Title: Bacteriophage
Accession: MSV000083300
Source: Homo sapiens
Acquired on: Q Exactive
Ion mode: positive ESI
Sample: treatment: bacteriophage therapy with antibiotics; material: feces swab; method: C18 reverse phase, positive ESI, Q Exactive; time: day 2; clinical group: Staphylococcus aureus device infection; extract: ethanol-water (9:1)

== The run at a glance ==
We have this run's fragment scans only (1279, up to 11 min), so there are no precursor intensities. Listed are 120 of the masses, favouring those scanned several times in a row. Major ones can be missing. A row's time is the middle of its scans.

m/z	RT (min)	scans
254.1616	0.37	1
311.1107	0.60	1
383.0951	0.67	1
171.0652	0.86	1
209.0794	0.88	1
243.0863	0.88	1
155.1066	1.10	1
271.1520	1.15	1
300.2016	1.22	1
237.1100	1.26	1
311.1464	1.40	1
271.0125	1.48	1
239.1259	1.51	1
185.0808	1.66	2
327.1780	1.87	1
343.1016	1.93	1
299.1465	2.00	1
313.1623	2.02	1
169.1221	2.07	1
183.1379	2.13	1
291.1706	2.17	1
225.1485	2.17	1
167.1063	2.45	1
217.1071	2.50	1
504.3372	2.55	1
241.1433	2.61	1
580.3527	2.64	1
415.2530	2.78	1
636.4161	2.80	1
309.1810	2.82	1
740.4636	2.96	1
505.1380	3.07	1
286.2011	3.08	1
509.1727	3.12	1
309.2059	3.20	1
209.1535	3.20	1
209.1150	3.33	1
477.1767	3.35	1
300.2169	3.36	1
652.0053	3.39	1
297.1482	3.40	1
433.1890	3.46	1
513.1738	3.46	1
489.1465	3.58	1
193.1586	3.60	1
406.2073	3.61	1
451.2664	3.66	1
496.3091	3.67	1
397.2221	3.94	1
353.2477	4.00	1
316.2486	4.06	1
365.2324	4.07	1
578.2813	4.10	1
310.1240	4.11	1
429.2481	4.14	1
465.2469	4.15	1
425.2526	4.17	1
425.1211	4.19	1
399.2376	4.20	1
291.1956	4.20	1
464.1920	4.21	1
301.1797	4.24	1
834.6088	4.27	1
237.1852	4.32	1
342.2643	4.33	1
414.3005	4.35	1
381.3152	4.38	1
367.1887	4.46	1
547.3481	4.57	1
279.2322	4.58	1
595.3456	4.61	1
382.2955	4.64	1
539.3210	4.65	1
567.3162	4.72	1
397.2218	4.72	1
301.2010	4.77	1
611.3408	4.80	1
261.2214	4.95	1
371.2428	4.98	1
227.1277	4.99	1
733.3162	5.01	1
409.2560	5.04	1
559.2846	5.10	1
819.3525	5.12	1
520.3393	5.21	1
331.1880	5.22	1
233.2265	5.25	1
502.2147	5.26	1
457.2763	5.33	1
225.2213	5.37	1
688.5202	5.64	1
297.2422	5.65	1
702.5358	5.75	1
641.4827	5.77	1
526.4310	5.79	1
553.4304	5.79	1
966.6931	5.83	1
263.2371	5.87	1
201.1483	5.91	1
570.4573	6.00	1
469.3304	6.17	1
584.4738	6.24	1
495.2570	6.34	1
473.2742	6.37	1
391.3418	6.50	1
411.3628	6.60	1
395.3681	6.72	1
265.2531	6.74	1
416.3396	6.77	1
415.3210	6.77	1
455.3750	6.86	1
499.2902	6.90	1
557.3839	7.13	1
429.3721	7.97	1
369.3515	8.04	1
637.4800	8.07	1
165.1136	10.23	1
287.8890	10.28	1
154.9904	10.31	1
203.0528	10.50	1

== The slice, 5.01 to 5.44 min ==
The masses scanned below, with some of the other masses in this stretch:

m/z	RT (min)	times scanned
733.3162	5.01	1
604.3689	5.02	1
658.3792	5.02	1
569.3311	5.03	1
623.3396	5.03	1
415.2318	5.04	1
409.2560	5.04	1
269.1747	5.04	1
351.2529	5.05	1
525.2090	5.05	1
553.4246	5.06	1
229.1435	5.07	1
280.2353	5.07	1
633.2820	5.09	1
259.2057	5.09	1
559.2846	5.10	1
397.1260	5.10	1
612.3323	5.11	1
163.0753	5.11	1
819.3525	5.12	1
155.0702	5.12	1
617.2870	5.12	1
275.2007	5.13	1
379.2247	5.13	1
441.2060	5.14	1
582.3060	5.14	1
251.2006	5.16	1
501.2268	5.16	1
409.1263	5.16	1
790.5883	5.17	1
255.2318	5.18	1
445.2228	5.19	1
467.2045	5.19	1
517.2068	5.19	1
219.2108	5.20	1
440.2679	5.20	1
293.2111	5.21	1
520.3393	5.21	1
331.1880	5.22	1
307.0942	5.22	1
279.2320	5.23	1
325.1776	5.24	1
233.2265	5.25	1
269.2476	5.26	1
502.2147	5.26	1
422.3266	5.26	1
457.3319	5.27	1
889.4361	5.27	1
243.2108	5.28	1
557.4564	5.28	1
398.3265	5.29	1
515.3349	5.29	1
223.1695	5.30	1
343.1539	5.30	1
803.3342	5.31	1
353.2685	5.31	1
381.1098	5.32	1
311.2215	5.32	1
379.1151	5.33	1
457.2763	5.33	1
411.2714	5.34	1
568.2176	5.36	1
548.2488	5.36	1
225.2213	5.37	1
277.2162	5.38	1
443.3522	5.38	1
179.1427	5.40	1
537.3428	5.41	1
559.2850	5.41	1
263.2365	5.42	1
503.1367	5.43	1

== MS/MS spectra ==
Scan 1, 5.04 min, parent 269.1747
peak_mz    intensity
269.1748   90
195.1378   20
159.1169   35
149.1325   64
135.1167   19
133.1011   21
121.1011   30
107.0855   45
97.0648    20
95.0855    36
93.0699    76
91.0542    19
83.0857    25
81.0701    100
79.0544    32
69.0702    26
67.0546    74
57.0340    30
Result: Composition C15H25O4+; not identified further. (p = 1.00).
Peak formulas, by exact mass:
  m/z 57.0340 C3H5O+
  m/z 67.0546 C5H7+
  m/z 69.0702 C5H9+
  m/z 79.0544 C6H7+
  m/z 81.0701 C6H9+
  m/z 83.0857 C6H11+
  m/z 91.0542 C7H7+
  m/z 93.0699 C7H9+
  m/z 95.0855 C7H11+
  m/z 97.0648 C6H9O+
  m/z 107.0855 C8H11+
  m/z 121.1011 C9H13+
  m/z 133.1011 C10H13+
  m/z 135.1167 C10H15+
  m/z 149.1325 C11H17+
  m/z 159.1169 C12H15+
  m/z 195.1378 C12H19O2+ (C3H6O2 lost)
  m/z 269.1748 C15H25O4+ precursor

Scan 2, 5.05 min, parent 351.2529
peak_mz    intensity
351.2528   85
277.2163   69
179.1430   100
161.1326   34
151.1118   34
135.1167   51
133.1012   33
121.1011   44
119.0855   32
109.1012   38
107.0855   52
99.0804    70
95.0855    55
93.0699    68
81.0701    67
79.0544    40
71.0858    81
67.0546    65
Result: Composition C21H35O4+; not identified further. (p = 1.00).
Peak formulas, by exact mass:
  m/z 67.0546 C5H7+
  m/z 71.0858 C5H11+
  m/z 79.0544 C6H7+
  m/z 81.0701 C6H9+
  m/z 93.0699 C7H9+
  m/z 95.0855 C7H11+
  m/z 99.0804 C6H11O+
  m/z 107.0855 C8H11+
  m/z 109.1012 C8H13+
  m/z 119.0855 C9H11+
  m/z 121.1011 C9H13+
  m/z 133.1012 C10H13+
  m/z 135.1167 C10H15+
  m/z 151.1118 C10H15O+
  m/z 161.1326 C12H17+
  m/z 179.1430 C12H19O+
  m/z 277.2163 C18H29O2+ (C3H6O2 lost)
  m/z 351.2528 C21H35O4+ precursor

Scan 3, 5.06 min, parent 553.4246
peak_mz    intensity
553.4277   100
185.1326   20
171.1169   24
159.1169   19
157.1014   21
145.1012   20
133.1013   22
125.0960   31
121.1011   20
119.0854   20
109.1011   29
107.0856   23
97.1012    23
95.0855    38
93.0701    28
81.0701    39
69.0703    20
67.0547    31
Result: Tentative composition C36H57O4+. (p = 0.52).
Peak formulas, by exact mass:
  m/z 67.0547 C5H7+
  m/z 69.0703 C5H9+
  m/z 81.0701 C6H9+
  m/z 93.0701 C7H9+
  m/z 95.0855 C7H11+
  m/z 97.1012 C7H13+
  m/z 107.0856 C8H11+
  m/z 109.1011 C8H13+
  m/z 119.0854 C9H11+
  m/z 121.1011 C9H13+
  m/z 125.0960 C8H13O+
  m/z 133.1013 C10H13+
  m/z 145.1012 C11H13+
  m/z 157.1014 C12H13+
  m/z 159.1169 C12H15+
  m/z 171.1169 C13H15+
  m/z 185.1326 C14H17+
  m/z 553.4277 C36H57O4+ precursor

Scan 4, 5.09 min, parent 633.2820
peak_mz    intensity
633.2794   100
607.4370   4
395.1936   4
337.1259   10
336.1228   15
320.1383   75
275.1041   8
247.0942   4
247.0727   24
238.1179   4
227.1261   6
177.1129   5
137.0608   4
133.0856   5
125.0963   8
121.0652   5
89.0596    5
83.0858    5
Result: Fragments with one fitting formula: 133.0856 C6H13O3+, 125.0963 C8H13O+, 121.0652 C8H9O+, 89.0596 C4H9O2+, 83.0858 C6H11+.

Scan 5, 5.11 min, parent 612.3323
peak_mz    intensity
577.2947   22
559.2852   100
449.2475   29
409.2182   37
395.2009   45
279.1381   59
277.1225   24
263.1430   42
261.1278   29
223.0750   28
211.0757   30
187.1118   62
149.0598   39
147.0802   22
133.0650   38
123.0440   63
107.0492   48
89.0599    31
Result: Likely formula C38H42O6 ([M+NH4]+, ion C38H46NO6+). (p = 0.96).
Peak formulas, by exact mass:
  m/z 107.0492 C7H7O+
  m/z 123.0440 C7H7O2+
  m/z 133.0650 C9H9O+
  m/z 147.0802 C10H11O+
  m/z 149.0598 C9H9O2+
  m/z 187.1118 C13H15O+
  m/z 211.0757 C14H11O2+
  m/z 223.0750 C15H11O2+
  m/z 261.1278 C19H17O+
  m/z 263.1430 C19H19O+
  m/z 277.1225 C19H17O2+
  m/z 279.1381 C19H19O2+
  m/z 395.2009 C28H27O2+
  m/z 449.2475 C32H33O2+
  m/z 559.2852 C38H39O4+ (2 H2O + NH3 lost)
  m/z 577.2947 C38H41O5+ (H2O + NH3 lost)

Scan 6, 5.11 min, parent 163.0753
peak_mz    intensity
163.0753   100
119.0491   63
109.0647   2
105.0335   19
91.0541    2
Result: Composition C10H11O2+; not identified further. (p = 1.00).
Peak formulas, by exact mass:
  m/z 105.0335 C7H5O+ (C3H6O lost)
  m/z 119.0491 C8H7O+ (C2H4O lost)
  m/z 163.0753 C10H11O2+ precursor

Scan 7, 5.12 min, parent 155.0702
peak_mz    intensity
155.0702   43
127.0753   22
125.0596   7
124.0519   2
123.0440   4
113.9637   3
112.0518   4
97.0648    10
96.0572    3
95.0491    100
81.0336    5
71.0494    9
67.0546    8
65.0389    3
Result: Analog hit: 3,4-Dimethoxy-5-hydroxybenzaldehyde | COc1cc(C=O)cc(O)c1OC | [M+H]+ | delta -27.9949 | -CO. So [M+H]+ of C8H10O3. The scaffold is a hypothesis.
Peak formulas, by exact mass:
  m/z 65.0389 C5H5+ (C3H6O3 lost)
  m/z 67.0546 C5H7+ (C3H4O3 lost)
  m/z 95.0491 C6H7O+ (C2H4O2 lost)
  m/z 123.0440 C7H7O2+ (CH4O lost)
  m/z 127.0753 C7H11O2+ (CO lost)
  m/z 155.0702 C8H11O3+ precursor

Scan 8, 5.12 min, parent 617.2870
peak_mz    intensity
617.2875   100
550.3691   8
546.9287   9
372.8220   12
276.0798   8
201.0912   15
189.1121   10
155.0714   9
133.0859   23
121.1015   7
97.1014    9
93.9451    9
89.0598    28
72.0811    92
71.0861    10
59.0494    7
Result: Appears at about the same time as scan 5, and together they fit one molecule, C38H42O6, as [M+NH4]+ there and [M+Na]+ here. That would make the ion C38H42NaO6+.

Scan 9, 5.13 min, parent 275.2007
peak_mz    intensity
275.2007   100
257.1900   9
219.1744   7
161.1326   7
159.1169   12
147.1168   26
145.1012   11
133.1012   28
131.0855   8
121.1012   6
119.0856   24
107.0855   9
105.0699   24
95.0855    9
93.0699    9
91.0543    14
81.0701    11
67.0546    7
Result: Composition C18H27O2+; not identified further. (p = 1.00).
Peak formulas, by exact mass:
  m/z 67.0546 C5H7+
  m/z 81.0701 C6H9+
  m/z 91.0543 C7H7+
  m/z 93.0699 C7H9+
  m/z 95.0855 C7H11+
  m/z 105.0699 C8H9+
  m/z 107.0855 C8H11+
  m/z 119.0856 C9H11+
  m/z 121.1012 C9H13+
  m/z 131.0855 C10H11+
  m/z 133.1012 C10H13+
  m/z 145.1012 C11H13+
  m/z 147.1168 C11H15+
  m/z 159.1169 C12H15+
  m/z 161.1326 C12H17+
  m/z 219.1744 C15H23O+ (C3H4O lost)
  m/z 257.1900 C18H25O+ (H2O lost)
  m/z 275.2007 C18H27O2+ precursor

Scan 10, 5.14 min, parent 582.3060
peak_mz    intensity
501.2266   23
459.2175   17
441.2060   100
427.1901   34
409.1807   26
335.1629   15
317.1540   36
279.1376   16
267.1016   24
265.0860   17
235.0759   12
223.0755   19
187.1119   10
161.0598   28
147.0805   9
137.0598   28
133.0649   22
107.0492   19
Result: Likely formula C33H40O8 ([M+NH4]+, ion C33H44NO8+). (p = 0.92).
Peak formulas, by exact mass:
  m/z 107.0492 C7H7O+
  m/z 133.0649 C9H9O+
  m/z 137.0598 C8H9O2+
  m/z 147.0805 C10H11O+
  m/z 161.0598 C10H9O2+
  m/z 187.1119 C13H15O+
  m/z 223.0755 C15H11O2+
  m/z 235.0759 C16H11O2+
  m/z 265.0860 C17H13O3+
  m/z 267.1016 C17H15O3+
  m/z 279.1376 C19H19O2+
  m/z 317.1540 C22H21O2+
  m/z 501.2266 C31H33O6+

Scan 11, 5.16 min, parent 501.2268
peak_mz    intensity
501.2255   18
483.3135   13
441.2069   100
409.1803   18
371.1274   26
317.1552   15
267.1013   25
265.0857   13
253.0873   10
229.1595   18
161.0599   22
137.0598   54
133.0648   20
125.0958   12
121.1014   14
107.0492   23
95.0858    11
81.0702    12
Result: Likely formula C31H32O6 ([M+H]+, ion C31H33O6+). (p = 0.79).
Peak formulas, by exact mass:
  m/z 81.0702 C6H9+
  m/z 95.0858 C7H11+
  m/z 107.0492 C7H7O+
  m/z 121.1014 C9H13+
  m/z 125.0958 C8H13O+
  m/z 133.0648 C9H9O+
  m/z 137.0598 C8H9O2+
  m/z 161.0599 C10H9O2+
  m/z 229.1595 C16H21O+
  m/z 265.0857 C17H13O3+
  m/z 267.1013 C17H15O3+
  m/z 371.1274 C24H19O4+
  m/z 409.1803 C28H25O3+ (C3H8O3 lost)
  m/z 441.2069 C29H29O4+ (C2H4O2 lost)
  m/z 501.2255 C31H33O6+ precursor
Chance of each structure for C31H32O6 [M+H]+:
  COc1cc(C2Oc3c(ccc4c3C3(CCCC3)Cc3cccc(OC)c3-4)C2COC(C)=O)ccc1O (in silico) 12%
  not listed 88%

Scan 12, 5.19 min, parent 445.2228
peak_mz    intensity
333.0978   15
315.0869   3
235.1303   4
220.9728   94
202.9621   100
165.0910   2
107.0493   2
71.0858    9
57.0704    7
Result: Best structure, with high confidence: Docusate, CCCCC(CC)COC(=O)CC(C(=O)OCC(CC)CCCC)S(=O)(=O)O (C20H38O7S, [M+Na]+). (p = 0.90). Class: Fatty Acyls.
Peak formulas, by exact mass:
  m/z 57.0704 C4H9+ from *CCCC
  m/z 71.0858 C5H11+
  m/z 202.9621 C4H4NaO6S+
  m/z 220.9728 C4H6NaO7S+
  m/z 235.1303 C12H20NaO3+
  m/z 333.0978 C12H22NaO7S+
Chance of each structure for C20H38O7S [M+Na]+:
  Docusate, CCCCC(CC)COC(=O)CC(C(=O)OCC(CC)CCCC)S(=O)(=O)O 90%
  not listed 10%

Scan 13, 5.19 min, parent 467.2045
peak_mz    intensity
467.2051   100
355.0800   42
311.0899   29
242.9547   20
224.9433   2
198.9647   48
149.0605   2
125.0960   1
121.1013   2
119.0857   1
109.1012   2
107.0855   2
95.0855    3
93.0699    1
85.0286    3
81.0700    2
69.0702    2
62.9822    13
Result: Appears at about the same time as scan 12, and the two masses fit one molecule, C20H38O7S, as [M+Na]+ there and [M+2Na-H]+ here. From this scan alone: Fragments with one fitting formula: 95.0855 C7H11+, 85.0286 C4H5O2+.

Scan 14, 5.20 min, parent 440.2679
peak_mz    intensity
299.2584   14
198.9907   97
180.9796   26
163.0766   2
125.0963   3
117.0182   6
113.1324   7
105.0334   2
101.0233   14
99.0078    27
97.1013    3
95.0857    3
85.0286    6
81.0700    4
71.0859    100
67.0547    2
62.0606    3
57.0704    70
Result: Elutes with scan 12, and together they fit one molecule, C20H38O7S, as [M+Na]+ there and [M+NH4]+ here. Docusate, C20H38O7S, [M+NH4]+, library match (level 2). SMILES CCCCC(CC)COC(=O)CC(C(=O)OCC(CC)CCCC)S(=O)(=O)O No standard was run, so an isomer is possible.
Peak formulas, by exact mass:
  m/z 57.0704 C4H9+ from *CCCC
  m/z 71.0859 C5H11+
  m/z 99.0078 C4H3O3+
  m/z 101.0233 C4H5O3+
  m/z 117.0182 C4H5O4+
  m/z 180.9796 C4H5O6S+
  m/z 198.9907 C4H7O7S+

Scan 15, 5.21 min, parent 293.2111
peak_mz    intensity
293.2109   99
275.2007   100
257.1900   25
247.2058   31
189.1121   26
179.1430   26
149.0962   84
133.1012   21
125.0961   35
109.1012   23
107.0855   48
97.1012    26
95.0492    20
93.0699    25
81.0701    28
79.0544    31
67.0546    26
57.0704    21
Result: Composition C18H29O3+; not identified further. (p = 1.00). Class: Fatty Acyls.
Peak formulas, by exact mass:
  m/z 57.0704 C4H9+
  m/z 67.0546 C5H7+
  m/z 79.0544 C6H7+
  m/z 81.0701 C6H9+
  m/z 93.0699 C7H9+
  m/z 95.0492 C6H7O+
  m/z 97.1012 C7H13+
  m/z 107.0855 C8H11+
  m/z 109.1012 C8H13+
  m/z 125.0961 C8H13O+
  m/z 133.1012 C10H13+
  m/z 149.0962 C10H13O+
  m/z 179.1430 C12H19O+
  m/z 247.2058 C17H27O+ (CH2O2 lost)
  m/z 257.1900 C18H25O+ (2 H2O lost)
  m/z 275.2007 C18H27O2+ (H2O lost)
  m/z 293.2109 C18H29O3+ precursor

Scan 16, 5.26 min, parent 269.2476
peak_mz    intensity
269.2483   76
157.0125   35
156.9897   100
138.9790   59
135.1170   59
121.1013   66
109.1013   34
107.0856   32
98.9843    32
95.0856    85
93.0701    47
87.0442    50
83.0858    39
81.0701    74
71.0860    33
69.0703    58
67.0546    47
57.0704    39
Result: Composition C17H33O2+; not identified further. (p = 1.00).
Peak formulas, by exact mass:
  m/z 57.0704 C4H9+
  m/z 67.0546 C5H7+
  m/z 69.0703 C5H9+
  m/z 71.0860 C5H11+
  m/z 81.0701 C6H9+
  m/z 83.0858 C6H11+
  m/z 87.0442 C4H7O2+
  m/z 93.0701 C7H9+
  m/z 95.0856 C7H11+
  m/z 107.0856 C8H11+
  m/z 109.1013 C8H13+
  m/z 121.1013 C9H13+
  m/z 135.1170 C10H15+
  m/z 269.2483 C17H33O2+ precursor

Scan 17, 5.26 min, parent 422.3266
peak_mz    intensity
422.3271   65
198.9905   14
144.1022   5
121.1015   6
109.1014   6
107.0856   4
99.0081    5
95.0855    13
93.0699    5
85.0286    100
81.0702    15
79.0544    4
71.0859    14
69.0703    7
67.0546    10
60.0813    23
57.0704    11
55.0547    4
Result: Composition C25H44NO4+; not identified further. (p = 1.00). Class: Fatty Acyls.
Peak formulas, by exact mass:
  m/z 57.0704 C4H9+
  m/z 60.0813 C3H10N+
  m/z 67.0546 C5H7+
  m/z 69.0703 C5H9+
  m/z 71.0859 C5H11+
  m/z 79.0544 C6H7+
  m/z 81.0702 C6H9+
  m/z 85.0286 C4H5O2+
  m/z 93.0699 C7H9+
  m/z 95.0855 C7H11+
  m/z 99.0081 C4H3O3+
  m/z 109.1014 C8H13+
  m/z 121.1015 C9H13+
  m/z 144.1022 C7H14NO2+
  m/z 422.3271 C25H44NO4+ precursor

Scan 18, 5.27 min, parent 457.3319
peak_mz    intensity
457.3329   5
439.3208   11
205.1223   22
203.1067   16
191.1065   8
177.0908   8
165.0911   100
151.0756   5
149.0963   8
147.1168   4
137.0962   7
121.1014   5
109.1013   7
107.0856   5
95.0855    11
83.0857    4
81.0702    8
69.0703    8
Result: Composition C29H45O4+; not identified further. (p = 1.00). Class: Prenol lipids.
Peak formulas, by exact mass:
  m/z 69.0703 C5H9+
  m/z 81.0702 C6H9+
  m/z 83.0857 C6H11+
  m/z 95.0855 C7H11+
  m/z 107.0856 C8H11+
  m/z 109.1013 C8H13+
  m/z 121.1014 C9H13+
  m/z 137.0962 C9H13O+
  m/z 147.1168 C11H15+
  m/z 149.0963 C10H13O+
  m/z 151.0756 C9H11O2+
  m/z 165.0911 C10H13O2+
  m/z 177.0908 C11H13O2+
  m/z 191.1065 C12H15O2+
  m/z 203.1067 C13H15O2+
  m/z 205.1223 C13H17O2+
  m/z 439.3208 C29H43O3+ (H2O lost)
  m/z 457.3329 C29H45O4+ precursor

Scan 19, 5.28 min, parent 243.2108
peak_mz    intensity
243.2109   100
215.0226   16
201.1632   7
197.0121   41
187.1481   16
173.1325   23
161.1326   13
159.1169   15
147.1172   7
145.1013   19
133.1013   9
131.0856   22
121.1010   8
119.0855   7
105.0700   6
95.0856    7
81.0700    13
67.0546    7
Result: Tentative composition C18H27+. (p = 0.86).
Peak formulas, by exact mass:
  m/z 67.0546 C5H7+
  m/z 81.0700 C6H9+
  m/z 95.0856 C7H11+
  m/z 105.0700 C8H9+
  m/z 119.0855 C9H11+
  m/z 121.1010 C9H13+
  m/z 131.0856 C10H11+
  m/z 133.1013 C10H13+
  m/z 145.1013 C11H13+ (C7H14 lost)
  m/z 147.1172 C11H15+ (C7H12 lost)
  m/z 159.1169 C12H15+ (C6H12 lost)
  m/z 161.1326 C12H17+ (C6H10 lost)
  m/z 173.1325 C13H17+ (C5H10 lost)
  m/z 187.1481 C14H19+ (C4H8 lost)
  m/z 201.1632 C15H21+ (C3H6 lost)
  m/z 243.2109 C18H27+ precursor

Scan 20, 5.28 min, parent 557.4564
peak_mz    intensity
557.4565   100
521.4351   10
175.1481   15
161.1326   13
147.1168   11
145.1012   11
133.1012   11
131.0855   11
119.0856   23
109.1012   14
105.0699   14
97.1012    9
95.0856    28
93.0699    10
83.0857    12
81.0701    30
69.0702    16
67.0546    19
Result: Composition C36H61O4+; not identified further. (p = 1.00). Class: Fatty Acyls.
Peak formulas, by exact mass:
  m/z 67.0546 C5H7+
  m/z 69.0702 C5H9+
  m/z 81.0701 C6H9+
  m/z 83.0857 C6H11+
  m/z 93.0699 C7H9+
  m/z 95.0856 C7H11+
  m/z 97.1012 C7H13+
  m/z 105.0699 C8H9+
  m/z 109.1012 C8H13+
  m/z 119.0856 C9H11+
  m/z 131.0855 C10H11+
  m/z 133.1012 C10H13+
  m/z 145.1012 C11H13+
  m/z 147.1168 C11H15+
  m/z 161.1326 C12H17+
  m/z 175.1481 C13H19+
  m/z 521.4351 C36H57O2+ (2 H2O lost)
  m/z 557.4565 C36H61O4+ precursor

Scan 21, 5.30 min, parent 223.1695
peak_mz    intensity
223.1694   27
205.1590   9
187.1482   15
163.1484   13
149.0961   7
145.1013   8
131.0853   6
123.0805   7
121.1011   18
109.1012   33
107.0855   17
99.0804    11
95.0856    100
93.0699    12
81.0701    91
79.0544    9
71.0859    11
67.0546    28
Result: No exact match. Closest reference: FA 20:2;O ([M+H-H2O]+ 307.2632), shifted by -84.0939 (-C6H12). Ion formula C14H23O2+. The link is tentative.
Peak formulas, by exact mass:
  m/z 67.0546 C5H7+
  m/z 71.0859 C5H11+
  m/z 79.0544 C6H7+
  m/z 81.0701 C6H9+
  m/z 93.0699 C7H9+
  m/z 95.0856 C7H11+
  m/z 99.0804 C6H11O+
  m/z 107.0855 C8H11+
  m/z 109.1012 C8H13+
  m/z 121.1011 C9H13+
  m/z 123.0805 C8H11O+
  m/z 145.1013 C11H13+
  m/z 149.0961 C10H13O+ (C4H10O lost)
  m/z 163.1484 C12H19+ (C2H4O2 lost)
  m/z 187.1482 C14H19+ (2 H2O lost)
  m/z 205.1590 C14H21O+ (H2O lost)
  m/z 223.1694 C14H23O2+ precursor

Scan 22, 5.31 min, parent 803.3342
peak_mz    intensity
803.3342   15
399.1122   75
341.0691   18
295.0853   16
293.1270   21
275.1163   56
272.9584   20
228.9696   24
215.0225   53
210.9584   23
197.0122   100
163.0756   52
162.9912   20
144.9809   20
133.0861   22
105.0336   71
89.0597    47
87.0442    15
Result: Fragments with one fitting formula: 133.0861 C6H13O3+, 89.0597 C4H9O2+, 87.0442 C4H7O2+.

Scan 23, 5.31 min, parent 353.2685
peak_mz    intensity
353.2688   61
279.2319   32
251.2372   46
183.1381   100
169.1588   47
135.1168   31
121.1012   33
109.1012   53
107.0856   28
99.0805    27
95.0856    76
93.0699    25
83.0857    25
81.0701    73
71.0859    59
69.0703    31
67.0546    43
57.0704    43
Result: Composition C21H37O4+; not identified further. (p = 1.00).
Peak formulas, by exact mass:
  m/z 57.0704 C4H9+
  m/z 67.0546 C5H7+
  m/z 69.0703 C5H9+
  m/z 71.0859 C5H11+
  m/z 81.0701 C6H9+
  m/z 83.0857 C6H11+
  m/z 93.0699 C7H9+
  m/z 95.0856 C7H11+
  m/z 99.0805 C6H11O+
  m/z 107.0856 C8H11+
  m/z 109.1012 C8H13+
  m/z 121.1012 C9H13+
  m/z 135.1168 C10H15+
  m/z 169.1588 C11H21O+
  m/z 183.1381 C11H19O2+
  m/z 251.2372 C17H31O+
  m/z 279.2319 C18H31O2+ (C3H6O2 lost)
  m/z 353.2688 C21H37O4+ precursor

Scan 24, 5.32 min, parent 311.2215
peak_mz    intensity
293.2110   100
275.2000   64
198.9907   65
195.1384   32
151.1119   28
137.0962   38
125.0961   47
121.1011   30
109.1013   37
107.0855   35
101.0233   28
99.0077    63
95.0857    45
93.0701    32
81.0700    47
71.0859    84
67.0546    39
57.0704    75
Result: Composition C18H31O4+; not identified further. (p = 1.00).
Peak formulas, by exact mass:
  m/z 57.0704 C4H9+
  m/z 67.0546 C5H7+
  m/z 71.0859 C5H11+
  m/z 81.0700 C6H9+
  m/z 93.0701 C7H9+
  m/z 95.0857 C7H11+
  m/z 99.0077 C4H3O3+
  m/z 101.0233 C4H5O3+
  m/z 107.0855 C8H11+
  m/z 109.1013 C8H13+
  m/z 121.1011 C9H13+
  m/z 125.0961 C8H13O+
  m/z 137.0962 C9H13O+
  m/z 151.1119 C10H15O+
  m/z 195.1384 C12H19O2+
  m/z 275.2000 C18H27O2+ (2 H2O lost)
  m/z 293.2110 C18H29O3+ (H2O lost)

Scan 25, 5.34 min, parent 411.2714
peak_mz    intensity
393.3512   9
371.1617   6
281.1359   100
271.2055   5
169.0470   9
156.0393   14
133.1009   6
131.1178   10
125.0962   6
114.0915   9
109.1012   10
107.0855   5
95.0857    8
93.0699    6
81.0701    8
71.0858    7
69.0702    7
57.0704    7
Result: Tentative composition C21H40NaO6+. Another ion of the same compound would help confirm this. (p = 0.54).
Peak formulas, by exact mass:
  m/z 57.0704 C4H9+
  m/z 69.0702 C5H9+
  m/z 71.0858 C5H11+
  m/z 81.0701 C6H9+
  m/z 93.0699 C7H9+
  m/z 95.0857 C7H11+
  m/z 107.0855 C8H11+
  m/z 109.1012 C8H13+
  m/z 125.0962 C8H13O+
  m/z 133.1009 C10H13+
  m/z 169.0470 C6H10NaO4+
  m/z 271.2055 C19H27O+
  m/z 281.1359 C13H22NaO5+

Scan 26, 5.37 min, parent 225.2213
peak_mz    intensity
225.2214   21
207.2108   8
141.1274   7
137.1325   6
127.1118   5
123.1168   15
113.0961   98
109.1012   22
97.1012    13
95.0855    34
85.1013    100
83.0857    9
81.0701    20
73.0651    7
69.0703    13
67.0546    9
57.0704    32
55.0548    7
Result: Composition C15H29O+; not identified further. (p = 0.99).
Peak formulas, by exact mass:
  m/z 55.0548 C4H7+
  m/z 57.0704 C4H9+
  m/z 67.0546 C5H7+
  m/z 69.0703 C5H9+
  m/z 73.0651 C4H9O+
  m/z 81.0701 C6H9+
  m/z 83.0857 C6H11+
  m/z 85.1013 C6H13+
  m/z 95.0855 C7H11+
  m/z 97.1012 C7H13+
  m/z 109.1012 C8H13+
  m/z 113.0961 C7H13O+
  m/z 123.1168 C9H15+
  m/z 127.1118 C8H15O+ (C7H14 lost)
  m/z 137.1325 C10H17+ (C5H12O lost)
  m/z 141.1274 C9H17O+ (C6H12 lost)
  m/z 207.2108 C15H27+ (H2O lost)
  m/z 225.2214 C15H29O+ precursor

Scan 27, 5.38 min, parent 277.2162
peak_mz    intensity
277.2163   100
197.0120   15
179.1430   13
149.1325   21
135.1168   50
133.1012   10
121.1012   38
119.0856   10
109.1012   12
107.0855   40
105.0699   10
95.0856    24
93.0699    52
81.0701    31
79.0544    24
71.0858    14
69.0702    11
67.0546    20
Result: Composition C18H29O2+; not identified further. (p = 1.00).
Peak formulas, by exact mass:
  m/z 67.0546 C5H7+
  m/z 69.0702 C5H9+
  m/z 71.0858 C5H11+
  m/z 79.0544 C6H7+
  m/z 81.0701 C6H9+
  m/z 93.0699 C7H9+
  m/z 95.0856 C7H11+
  m/z 105.0699 C8H9+
  m/z 107.0855 C8H11+
  m/z 109.1012 C8H13+
  m/z 119.0856 C9H11+
  m/z 121.1012 C9H13+
  m/z 133.1012 C10H13+
  m/z 135.1168 C10H15+
  m/z 149.1325 C11H17+
  m/z 179.1430 C12H19O+ (C6H10O lost)
  m/z 277.2163 C18H29O2+ precursor

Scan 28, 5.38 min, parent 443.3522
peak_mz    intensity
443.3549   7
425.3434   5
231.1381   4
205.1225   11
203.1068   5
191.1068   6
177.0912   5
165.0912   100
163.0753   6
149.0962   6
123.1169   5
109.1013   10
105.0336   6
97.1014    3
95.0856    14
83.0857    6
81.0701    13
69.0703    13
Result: Composition C29H47O3+; not identified further. (p = 1.00).
Peak formulas, by exact mass:
  m/z 69.0703 C5H9+
  m/z 81.0701 C6H9+
  m/z 83.0857 C6H11+
  m/z 95.0856 C7H11+
  m/z 105.0336 C7H5O+
  m/z 109.1013 C8H13+
  m/z 123.1169 C9H15+
  m/z 149.0962 C10H13O+
  m/z 163.0753 C10H11O2+
  m/z 165.0912 C10H13O2+
  m/z 177.0912 C11H13O2+
  m/z 191.1068 C12H15O2+
  m/z 203.1068 C13H15O2+
  m/z 205.1225 C13H17O2+
  m/z 443.3549 C29H47O3+ precursor

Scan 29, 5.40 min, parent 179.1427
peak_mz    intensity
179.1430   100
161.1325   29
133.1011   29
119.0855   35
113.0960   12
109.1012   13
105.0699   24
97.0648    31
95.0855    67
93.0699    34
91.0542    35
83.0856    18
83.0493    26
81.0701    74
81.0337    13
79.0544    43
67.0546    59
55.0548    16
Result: Composition C12H19O+; not identified further. (p = 1.00).
Peak formulas, by exact mass:
  m/z 55.0548 C4H7+
  m/z 67.0546 C5H7+
  m/z 79.0544 C6H7+
  m/z 81.0337 C5H5O+ (C7H14 lost)
  m/z 81.0701 C6H9+ (C6H10O lost)
  m/z 83.0493 C5H7O+ (C7H12 lost)
  m/z 83.0856 C6H11+ (C6H8O lost)
  m/z 91.0542 C7H7+ (C5H12O lost)
  m/z 93.0699 C7H9+ (C5H10O lost)
  m/z 95.0855 C7H11+ (C5H8O lost)
  m/z 97.0648 C6H9O+ (C6H10 lost)
  m/z 105.0699 C8H9+ (C4H10O lost)
  m/z 109.1012 C8H13+ (C4H6O lost)
  m/z 113.0960 C7H13O+ (C5H6 lost)
  m/z 119.0855 C9H11+ (C3H8O lost)
  m/z 133.1011 C10H13+ (C2H6O lost)
  m/z 161.1325 C12H17+ (H2O lost)
  m/z 179.1430 C12H19O+ precursor

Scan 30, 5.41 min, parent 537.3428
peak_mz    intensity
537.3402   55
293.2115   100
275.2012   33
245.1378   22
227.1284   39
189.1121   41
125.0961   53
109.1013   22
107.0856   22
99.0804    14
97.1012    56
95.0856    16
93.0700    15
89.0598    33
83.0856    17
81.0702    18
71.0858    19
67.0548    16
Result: Candidate ion formulas, none certain: C30H49O8+, score 0.84. Under C30H49O8+: assigned product ions: 293.2115 C18H29O3+, 275.2012 C18H27O2+, 245.1378 C12H21O5+, 227.1284 C12H19O4+, 189.1121 C9H17O4+, 125.0961 C8H13O+, 109.1013 C8H13+, 107.0856 C8H11+, 99.0804 C6H11O+, 97.1012 C7H13+, 95.0856 C7H11+, 93.0700 C7H9+, 83.0856 C6H11+, 81.0702 C6H9+, 71.0858 C5H11+, 67.0548 C5H7+.

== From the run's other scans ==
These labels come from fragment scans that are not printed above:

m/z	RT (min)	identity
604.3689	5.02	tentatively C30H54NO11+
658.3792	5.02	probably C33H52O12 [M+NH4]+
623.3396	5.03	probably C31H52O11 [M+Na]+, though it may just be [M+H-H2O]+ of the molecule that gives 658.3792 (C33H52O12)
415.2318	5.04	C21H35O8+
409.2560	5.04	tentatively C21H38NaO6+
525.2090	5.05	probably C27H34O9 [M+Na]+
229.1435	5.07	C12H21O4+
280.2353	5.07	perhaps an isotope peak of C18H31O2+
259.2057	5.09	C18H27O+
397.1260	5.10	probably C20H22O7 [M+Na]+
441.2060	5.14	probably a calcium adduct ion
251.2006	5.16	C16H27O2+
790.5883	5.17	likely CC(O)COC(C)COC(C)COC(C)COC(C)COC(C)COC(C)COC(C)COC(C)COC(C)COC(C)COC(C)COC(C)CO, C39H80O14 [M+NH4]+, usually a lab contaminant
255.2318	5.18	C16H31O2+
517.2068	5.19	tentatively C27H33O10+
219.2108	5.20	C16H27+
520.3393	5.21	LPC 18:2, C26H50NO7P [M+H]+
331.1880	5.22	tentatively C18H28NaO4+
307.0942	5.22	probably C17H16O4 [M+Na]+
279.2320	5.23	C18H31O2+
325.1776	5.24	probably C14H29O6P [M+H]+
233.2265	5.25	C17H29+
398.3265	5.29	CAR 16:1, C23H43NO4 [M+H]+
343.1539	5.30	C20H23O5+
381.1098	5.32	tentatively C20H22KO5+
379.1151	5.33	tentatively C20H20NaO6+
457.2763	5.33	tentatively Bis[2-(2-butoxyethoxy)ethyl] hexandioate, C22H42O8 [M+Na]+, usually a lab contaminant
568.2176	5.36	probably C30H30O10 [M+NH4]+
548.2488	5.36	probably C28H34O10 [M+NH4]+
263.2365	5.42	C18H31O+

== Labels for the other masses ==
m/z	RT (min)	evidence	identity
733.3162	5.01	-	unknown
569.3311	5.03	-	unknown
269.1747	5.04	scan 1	C15H25O4+
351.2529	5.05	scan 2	C21H35O4+
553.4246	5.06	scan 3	tentatively C36H57O4+
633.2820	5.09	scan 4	unknown
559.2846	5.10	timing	probably [M+H-2H2O]+ of the molecule that gives 612.3323 (C38H42O6)
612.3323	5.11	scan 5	probably C38H42O6 [M+NH4]+
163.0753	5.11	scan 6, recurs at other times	C10H11O2+ (perhaps background, or a peak's tail)
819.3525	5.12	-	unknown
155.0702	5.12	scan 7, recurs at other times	probably C8H10O3 [M+H]+ (perhaps background, or a peak's tail)
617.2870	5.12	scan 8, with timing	probably [M+Na]+ of the molecule that gives 612.3323 (C38H42O6)
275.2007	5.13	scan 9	C18H27O2+
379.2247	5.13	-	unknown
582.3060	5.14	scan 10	probably C33H40O8 [M+NH4]+
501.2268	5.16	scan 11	probably C31H32O6 [M+H]+
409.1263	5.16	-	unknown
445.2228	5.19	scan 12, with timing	probably [M+Na]+ of the molecule that gives 440.2679 (putatively Docusate), usually a lab contaminant
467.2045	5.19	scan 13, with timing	probably [M+2Na-H]+ of the molecule that gives 440.2679 (putatively Docusate), usually a lab contaminant
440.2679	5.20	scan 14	putatively Docusate, C20H38O7S [M+NH4]+, usually a lab contaminant
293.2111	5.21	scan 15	C18H29O3+
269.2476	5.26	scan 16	C17H33O2+
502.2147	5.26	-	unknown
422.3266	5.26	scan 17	C25H44NO4+
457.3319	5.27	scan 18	C29H45O4+
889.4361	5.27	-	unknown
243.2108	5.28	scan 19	tentatively C18H27+
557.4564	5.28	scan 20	C36H61O4+
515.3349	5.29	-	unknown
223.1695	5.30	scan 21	C14H23O2+
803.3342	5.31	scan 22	unknown
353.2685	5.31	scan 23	C21H37O4+
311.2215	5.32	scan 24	C18H31O4+
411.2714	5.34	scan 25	tentatively C21H40NaO6+
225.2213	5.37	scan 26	C15H29O+
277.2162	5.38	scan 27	C18H29O2+
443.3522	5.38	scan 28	C29H47O3+
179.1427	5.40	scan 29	C12H19O+
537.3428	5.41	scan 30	unknown
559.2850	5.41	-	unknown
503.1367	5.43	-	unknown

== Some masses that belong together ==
- At 5.11 min, 3 masses probably come from one molecule, C38H42O6: 612.3323 [M+NH4]+, 617.2870 [M+Na]+ and 559.2846 [M+H-2H2O]+.
- At 5.20 min, 3 masses probably come from one molecule, putatively Docusate (C20H38O7S), usually a lab contaminant: 440.2679 [M+NH4]+, 445.2228 [M+Na]+ and 467.2045 [M+2Na-H]+.